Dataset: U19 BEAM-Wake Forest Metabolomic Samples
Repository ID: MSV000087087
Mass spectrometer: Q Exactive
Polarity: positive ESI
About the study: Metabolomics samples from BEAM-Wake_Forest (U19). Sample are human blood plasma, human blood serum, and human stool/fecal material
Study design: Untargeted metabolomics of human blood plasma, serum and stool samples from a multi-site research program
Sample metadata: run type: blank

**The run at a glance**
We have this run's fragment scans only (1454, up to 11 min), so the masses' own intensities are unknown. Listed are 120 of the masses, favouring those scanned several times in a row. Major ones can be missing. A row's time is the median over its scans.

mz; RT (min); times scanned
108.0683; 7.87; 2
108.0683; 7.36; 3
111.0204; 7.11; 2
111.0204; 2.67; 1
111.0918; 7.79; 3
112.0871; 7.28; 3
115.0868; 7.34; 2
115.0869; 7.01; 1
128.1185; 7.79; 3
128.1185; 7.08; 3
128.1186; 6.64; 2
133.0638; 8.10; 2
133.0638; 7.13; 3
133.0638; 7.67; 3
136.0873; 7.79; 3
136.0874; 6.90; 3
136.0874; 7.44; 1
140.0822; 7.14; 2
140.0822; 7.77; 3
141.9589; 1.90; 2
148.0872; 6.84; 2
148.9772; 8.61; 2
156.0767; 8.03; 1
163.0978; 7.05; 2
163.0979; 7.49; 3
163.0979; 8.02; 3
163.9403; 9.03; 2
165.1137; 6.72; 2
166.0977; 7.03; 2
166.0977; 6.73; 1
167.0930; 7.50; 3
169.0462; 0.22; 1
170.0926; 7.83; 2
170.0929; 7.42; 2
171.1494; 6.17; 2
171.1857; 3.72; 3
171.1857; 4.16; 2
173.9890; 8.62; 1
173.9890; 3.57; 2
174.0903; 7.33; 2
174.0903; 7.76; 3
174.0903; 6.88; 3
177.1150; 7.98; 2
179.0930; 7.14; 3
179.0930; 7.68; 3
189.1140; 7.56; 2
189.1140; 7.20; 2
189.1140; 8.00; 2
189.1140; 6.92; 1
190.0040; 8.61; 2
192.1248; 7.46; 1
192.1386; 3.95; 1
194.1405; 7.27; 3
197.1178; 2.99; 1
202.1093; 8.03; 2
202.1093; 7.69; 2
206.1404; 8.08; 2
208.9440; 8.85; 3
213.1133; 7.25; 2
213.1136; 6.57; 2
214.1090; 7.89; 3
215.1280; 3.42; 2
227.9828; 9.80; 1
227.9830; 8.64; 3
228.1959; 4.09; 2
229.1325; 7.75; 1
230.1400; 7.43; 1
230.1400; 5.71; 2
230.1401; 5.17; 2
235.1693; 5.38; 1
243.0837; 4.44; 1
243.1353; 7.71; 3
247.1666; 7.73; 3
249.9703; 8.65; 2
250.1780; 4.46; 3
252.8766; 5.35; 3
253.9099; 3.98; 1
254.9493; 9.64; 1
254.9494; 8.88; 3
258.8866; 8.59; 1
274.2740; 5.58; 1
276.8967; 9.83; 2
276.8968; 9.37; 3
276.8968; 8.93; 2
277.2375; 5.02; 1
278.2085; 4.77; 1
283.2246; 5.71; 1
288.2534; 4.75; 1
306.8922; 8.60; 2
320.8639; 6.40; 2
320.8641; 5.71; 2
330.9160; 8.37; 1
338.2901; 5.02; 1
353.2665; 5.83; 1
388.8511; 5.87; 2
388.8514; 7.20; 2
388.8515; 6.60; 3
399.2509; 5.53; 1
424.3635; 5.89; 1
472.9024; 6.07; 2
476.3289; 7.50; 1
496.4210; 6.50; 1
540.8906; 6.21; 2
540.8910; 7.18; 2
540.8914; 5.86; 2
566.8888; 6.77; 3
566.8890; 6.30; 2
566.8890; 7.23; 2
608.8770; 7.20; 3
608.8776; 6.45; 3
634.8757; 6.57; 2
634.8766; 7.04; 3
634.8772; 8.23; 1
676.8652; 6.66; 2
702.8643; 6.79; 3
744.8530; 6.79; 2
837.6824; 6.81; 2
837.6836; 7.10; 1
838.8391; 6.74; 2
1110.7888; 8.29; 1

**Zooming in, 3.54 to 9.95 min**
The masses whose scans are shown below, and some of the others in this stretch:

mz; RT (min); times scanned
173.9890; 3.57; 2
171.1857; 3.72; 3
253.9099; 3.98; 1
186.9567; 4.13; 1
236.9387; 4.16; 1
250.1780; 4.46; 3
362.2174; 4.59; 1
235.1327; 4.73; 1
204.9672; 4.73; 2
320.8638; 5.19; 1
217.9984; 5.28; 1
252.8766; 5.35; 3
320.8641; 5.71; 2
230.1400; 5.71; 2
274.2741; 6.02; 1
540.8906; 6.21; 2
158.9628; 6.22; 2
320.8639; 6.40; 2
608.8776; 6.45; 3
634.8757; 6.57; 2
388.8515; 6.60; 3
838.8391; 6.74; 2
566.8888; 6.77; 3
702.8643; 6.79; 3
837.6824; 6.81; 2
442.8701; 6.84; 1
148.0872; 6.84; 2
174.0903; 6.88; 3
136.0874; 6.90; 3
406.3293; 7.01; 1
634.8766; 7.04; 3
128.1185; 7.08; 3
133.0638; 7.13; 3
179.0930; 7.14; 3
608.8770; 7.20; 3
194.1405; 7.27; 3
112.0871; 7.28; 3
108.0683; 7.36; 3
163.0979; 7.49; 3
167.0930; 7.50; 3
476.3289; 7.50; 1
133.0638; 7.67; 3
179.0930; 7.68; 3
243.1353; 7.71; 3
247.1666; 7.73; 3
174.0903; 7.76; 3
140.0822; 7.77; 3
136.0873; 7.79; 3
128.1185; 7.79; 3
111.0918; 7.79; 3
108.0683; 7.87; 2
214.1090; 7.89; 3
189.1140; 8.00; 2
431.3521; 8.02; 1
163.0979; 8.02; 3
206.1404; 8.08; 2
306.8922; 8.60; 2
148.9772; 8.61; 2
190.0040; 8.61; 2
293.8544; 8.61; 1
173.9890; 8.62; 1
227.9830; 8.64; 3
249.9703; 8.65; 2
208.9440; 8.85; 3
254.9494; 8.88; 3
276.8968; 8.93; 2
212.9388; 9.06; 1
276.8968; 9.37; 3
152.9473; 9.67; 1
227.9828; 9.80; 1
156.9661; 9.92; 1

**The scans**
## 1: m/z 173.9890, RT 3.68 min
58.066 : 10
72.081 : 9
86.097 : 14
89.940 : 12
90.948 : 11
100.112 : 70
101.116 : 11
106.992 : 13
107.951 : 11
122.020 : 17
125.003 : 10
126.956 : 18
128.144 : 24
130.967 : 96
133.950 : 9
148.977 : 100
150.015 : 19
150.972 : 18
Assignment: Unassigned.

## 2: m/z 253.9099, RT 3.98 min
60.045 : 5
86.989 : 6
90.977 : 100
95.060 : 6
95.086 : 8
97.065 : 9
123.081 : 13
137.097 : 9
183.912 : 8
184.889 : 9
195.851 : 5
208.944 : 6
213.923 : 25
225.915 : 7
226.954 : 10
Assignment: Likely inorganic or metal-containing ion.

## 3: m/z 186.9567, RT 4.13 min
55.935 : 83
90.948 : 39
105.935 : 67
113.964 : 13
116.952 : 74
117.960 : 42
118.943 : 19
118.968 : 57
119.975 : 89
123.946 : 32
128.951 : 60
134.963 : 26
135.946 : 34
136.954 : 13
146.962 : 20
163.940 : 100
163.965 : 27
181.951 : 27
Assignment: Likely inorganic or metal-containing ion.

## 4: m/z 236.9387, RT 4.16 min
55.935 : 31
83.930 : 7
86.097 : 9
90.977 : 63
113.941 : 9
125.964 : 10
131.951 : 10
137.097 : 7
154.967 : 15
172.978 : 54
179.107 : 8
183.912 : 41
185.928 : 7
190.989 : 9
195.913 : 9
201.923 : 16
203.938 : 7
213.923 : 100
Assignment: Likely inorganic or metal-containing ion.

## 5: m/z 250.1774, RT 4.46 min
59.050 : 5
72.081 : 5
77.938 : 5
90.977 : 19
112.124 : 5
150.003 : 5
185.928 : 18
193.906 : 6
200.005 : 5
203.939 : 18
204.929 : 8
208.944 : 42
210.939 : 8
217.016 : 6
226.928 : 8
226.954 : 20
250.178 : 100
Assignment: Likely inorganic or metal-containing ion.

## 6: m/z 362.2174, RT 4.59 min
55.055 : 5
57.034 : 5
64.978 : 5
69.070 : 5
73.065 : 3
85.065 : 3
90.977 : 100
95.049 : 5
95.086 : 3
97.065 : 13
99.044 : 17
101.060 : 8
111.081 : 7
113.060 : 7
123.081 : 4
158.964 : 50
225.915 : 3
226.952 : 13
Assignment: Tentative composition C17H32NO7+. This scan alone may not settle the call. Much of the strong signal is not assigned to this ion.

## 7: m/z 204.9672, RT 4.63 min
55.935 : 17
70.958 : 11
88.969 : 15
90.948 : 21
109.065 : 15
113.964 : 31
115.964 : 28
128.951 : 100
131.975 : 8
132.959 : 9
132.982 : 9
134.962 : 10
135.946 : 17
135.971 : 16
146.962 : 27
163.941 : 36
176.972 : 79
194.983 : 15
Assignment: Likely inorganic or metal-containing ion.

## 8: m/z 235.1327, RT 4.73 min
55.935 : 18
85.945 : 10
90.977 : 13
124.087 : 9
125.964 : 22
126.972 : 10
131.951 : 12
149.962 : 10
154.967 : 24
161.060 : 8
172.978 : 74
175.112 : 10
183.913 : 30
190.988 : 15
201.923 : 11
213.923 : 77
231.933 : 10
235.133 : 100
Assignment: Tentative composition C14H19O3+. This scan alone may not settle the call. Much of the strong signal is not assigned to this ion.

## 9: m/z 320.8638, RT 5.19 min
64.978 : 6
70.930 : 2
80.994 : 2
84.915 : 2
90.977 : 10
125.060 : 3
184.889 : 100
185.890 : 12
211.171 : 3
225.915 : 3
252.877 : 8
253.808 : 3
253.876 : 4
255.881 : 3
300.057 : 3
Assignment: Likely inorganic or metal-containing ion.

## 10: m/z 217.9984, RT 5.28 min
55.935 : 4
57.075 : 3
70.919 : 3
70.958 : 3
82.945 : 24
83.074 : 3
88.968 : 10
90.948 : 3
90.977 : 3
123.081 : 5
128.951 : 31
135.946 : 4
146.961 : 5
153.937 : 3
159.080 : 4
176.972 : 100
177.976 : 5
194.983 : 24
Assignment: Likely inorganic or metal-containing ion.

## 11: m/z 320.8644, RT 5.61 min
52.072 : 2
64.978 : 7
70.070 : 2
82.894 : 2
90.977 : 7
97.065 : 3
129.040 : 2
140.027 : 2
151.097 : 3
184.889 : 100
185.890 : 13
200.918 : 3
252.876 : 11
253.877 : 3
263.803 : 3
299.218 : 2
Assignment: Likely inorganic or metal-containing ion.

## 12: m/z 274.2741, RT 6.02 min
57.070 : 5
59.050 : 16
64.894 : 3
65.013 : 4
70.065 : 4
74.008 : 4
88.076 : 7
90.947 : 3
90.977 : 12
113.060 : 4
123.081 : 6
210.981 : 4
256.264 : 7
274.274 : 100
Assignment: Ion formula C16H36NO2+; adduct and structure open.

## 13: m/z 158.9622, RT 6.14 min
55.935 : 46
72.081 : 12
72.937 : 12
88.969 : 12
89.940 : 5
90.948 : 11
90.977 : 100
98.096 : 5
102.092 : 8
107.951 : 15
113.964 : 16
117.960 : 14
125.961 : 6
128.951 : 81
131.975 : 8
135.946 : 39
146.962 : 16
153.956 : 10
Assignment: Likely salt cluster ion.

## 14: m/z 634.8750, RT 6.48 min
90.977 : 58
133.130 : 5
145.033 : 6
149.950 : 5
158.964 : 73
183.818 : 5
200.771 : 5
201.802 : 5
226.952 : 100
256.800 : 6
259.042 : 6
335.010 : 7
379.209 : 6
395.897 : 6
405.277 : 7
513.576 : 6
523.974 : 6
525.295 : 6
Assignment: Likely salt cluster ion.

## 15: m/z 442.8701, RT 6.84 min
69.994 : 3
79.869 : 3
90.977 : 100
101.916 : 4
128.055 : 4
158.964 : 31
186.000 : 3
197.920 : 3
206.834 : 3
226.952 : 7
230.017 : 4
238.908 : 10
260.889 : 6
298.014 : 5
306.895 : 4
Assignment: Likely inorganic or metal-containing ion.

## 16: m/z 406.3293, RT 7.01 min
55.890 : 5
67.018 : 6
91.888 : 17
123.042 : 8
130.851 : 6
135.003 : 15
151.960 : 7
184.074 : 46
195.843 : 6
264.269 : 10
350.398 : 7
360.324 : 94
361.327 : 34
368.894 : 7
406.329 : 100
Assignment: Neutral losses: CH2O2 to 360.324.

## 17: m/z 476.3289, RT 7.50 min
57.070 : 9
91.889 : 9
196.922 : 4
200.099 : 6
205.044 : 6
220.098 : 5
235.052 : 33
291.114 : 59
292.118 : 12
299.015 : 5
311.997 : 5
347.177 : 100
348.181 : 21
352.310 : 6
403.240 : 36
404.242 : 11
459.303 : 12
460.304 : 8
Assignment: Tentatively bis(2,4-ditert-butylphenyl) hydrogen phosphite, CC(C)(C)c1ccc(OP(O)Oc2ccc(C(C)(C)C)cc2C(C)(C)C)c(C(C)(C)C)c1 (C28H43O3P, [M+NH4]+).
Annotated peaks:
  m/z 57.070 C4H9+
  m/z 235.052 C12H12O3P+
  m/z 291.114 C16H20O3P+
  m/z 347.177 C20H28O3P+
  m/z 403.240 C24H36O3P+ (loss of C4H11N)
  m/z 459.303 C28H44O3P+ (loss of NH3)
Ranked candidates for C28H43O3P [M+NH4]+:
  bis(2,4-ditert-butylphenyl) hydrogen phosphite, CC(C)(C)c1ccc(OP(O)Oc2ccc(C(C)(C)C)cc2C(C)(C)C)c(C(C)(C)C)c1: 0.58
  not listed: 0.42

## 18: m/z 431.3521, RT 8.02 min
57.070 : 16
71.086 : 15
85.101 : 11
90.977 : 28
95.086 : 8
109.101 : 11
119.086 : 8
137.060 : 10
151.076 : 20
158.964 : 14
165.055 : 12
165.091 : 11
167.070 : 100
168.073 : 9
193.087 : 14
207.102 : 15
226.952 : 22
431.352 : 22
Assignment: Tentative composition C28H47O3+.
Annotated peaks:
  m/z 57.070 C4H9+
  m/z 71.086 C5H11+
  m/z 85.101 C6H13+
  m/z 95.086 C7H11+
  m/z 109.101 C8H13+
  m/z 119.086 C9H11+
  m/z 137.060 C8H9O2+
  m/z 151.076 C9H11O2+
  m/z 165.055 C9H9O3+
  m/z 165.091 C10H13O2+
  m/z 167.070 C9H11O3+
  m/z 193.087 C11H13O3+
  m/z 207.102 C12H15O3+
  m/z 431.352 C28H47O3+ (precursor)
Ranked candidates for C28H46O3 [M+H]+:
  CC(=CCC1=C(O)C(C)=C(C)C(=O)C1=O)CCCC(C)CCCC(C)CCCC(C)C: 0.28
  CC1=C(C)C2=C(CCC(C)(CCCC(C)CCCC(C)CCCC(C)C)O2)C(=O)C1=O: 0.16
  COC1=C(CC=C(C)CCCC(C)CCCC(C)CCCC(C)C)C(=O)C(C)=CC1=O: 0.04
  not listed: 0.52

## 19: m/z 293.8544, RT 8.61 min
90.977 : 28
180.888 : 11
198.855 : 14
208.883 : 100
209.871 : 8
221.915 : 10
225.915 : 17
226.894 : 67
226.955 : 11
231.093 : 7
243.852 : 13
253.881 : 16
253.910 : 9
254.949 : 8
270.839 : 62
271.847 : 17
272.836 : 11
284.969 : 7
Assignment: Likely inorganic or metal-containing ion.

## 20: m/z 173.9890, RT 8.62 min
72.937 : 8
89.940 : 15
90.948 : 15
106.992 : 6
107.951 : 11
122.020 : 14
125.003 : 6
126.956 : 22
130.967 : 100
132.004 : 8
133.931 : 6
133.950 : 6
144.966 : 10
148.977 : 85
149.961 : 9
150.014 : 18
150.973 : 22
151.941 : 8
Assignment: Likely inorganic or metal-containing ion. This scan alone may not settle the call.

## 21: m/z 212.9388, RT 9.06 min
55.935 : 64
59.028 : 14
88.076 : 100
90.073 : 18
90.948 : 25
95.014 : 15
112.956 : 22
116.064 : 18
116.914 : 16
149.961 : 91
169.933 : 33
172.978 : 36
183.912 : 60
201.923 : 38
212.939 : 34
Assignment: Likely inorganic or metal-containing ion.

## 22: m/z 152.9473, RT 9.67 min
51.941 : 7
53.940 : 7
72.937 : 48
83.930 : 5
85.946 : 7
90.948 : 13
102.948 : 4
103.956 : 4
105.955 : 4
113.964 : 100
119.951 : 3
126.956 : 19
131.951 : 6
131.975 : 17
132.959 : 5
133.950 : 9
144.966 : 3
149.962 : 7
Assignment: Likely inorganic or metal-containing ion.

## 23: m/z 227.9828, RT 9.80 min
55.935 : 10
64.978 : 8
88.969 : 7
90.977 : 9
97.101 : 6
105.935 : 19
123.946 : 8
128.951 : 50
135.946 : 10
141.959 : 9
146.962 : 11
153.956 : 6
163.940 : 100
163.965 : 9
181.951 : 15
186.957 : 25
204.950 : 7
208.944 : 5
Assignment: Likely inorganic or metal-containing ion.

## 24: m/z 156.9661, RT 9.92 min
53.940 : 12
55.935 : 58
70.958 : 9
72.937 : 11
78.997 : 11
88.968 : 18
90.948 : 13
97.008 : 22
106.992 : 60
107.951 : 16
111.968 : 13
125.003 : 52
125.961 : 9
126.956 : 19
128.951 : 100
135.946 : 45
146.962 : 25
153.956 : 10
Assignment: Likely inorganic or metal-containing ion.

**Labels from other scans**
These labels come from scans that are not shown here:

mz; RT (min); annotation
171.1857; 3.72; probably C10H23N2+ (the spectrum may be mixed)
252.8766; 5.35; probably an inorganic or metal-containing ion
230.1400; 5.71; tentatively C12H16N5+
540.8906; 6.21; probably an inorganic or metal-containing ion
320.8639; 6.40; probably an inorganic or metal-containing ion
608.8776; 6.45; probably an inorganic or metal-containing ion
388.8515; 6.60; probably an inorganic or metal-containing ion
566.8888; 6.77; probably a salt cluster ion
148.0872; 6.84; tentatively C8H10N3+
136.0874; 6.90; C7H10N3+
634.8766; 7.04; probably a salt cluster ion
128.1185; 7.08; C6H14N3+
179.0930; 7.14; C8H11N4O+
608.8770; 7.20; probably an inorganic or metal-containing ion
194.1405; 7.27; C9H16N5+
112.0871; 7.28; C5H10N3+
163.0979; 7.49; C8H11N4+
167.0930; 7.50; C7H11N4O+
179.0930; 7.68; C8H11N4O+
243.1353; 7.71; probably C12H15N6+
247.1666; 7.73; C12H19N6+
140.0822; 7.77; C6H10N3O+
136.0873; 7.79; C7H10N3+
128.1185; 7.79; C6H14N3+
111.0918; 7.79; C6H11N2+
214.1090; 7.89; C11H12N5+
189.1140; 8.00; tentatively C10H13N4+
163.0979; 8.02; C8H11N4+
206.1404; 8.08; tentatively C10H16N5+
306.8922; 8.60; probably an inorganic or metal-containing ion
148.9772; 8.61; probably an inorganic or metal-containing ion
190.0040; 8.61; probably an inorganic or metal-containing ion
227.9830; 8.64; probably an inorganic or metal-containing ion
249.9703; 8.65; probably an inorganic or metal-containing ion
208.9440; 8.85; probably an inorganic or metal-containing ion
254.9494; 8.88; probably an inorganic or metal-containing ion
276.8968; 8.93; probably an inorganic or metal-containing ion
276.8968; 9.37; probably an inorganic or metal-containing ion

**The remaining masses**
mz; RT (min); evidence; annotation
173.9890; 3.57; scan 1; no label
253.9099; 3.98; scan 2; probably an inorganic or metal-containing ion
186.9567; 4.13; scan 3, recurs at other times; probably an inorganic or metal-containing ion (perhaps background, or a peak's tail)
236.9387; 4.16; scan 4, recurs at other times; probably an inorganic or metal-containing ion (perhaps background, or a peak's tail)
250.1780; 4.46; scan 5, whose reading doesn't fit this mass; no label
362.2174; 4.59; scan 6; tentatively C17H32NO7+ (the spectrum may be mixed)
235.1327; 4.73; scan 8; tentatively C14H19O3+ (the spectrum may be mixed)
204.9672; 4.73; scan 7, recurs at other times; probably an inorganic or metal-containing ion (perhaps background, or a peak's tail)
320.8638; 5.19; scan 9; probably an inorganic or metal-containing ion
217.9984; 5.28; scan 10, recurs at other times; probably an inorganic or metal-containing ion (perhaps background, or a peak's tail)
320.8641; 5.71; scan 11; probably an inorganic or metal-containing ion
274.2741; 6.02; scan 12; probably C16H36NO2+
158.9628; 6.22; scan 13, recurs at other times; probably a salt cluster ion (perhaps background, or a peak's tail)
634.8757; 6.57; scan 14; probably a salt cluster ion
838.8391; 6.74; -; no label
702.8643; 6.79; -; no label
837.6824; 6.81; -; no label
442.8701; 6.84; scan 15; probably an inorganic or metal-containing ion
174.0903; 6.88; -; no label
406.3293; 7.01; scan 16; no label
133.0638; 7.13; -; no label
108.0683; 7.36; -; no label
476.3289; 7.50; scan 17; tentatively bis(2,4-ditert-butylphenyl) hydrogen phosphite, C28H43O3P [M+NH4]+, usually a lab contaminant
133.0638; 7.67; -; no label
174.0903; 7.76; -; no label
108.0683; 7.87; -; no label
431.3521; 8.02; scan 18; tentatively C28H47O3+
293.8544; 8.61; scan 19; probably an inorganic or metal-containing ion
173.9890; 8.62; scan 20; probably an inorganic or metal-containing ion
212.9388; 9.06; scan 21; probably an inorganic or metal-containing ion
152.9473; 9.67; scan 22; probably an inorganic or metal-containing ion
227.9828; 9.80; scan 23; probably an inorganic or metal-containing ion
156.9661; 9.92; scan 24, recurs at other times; probably an inorganic or metal-containing ion (perhaps background, or a peak's tail)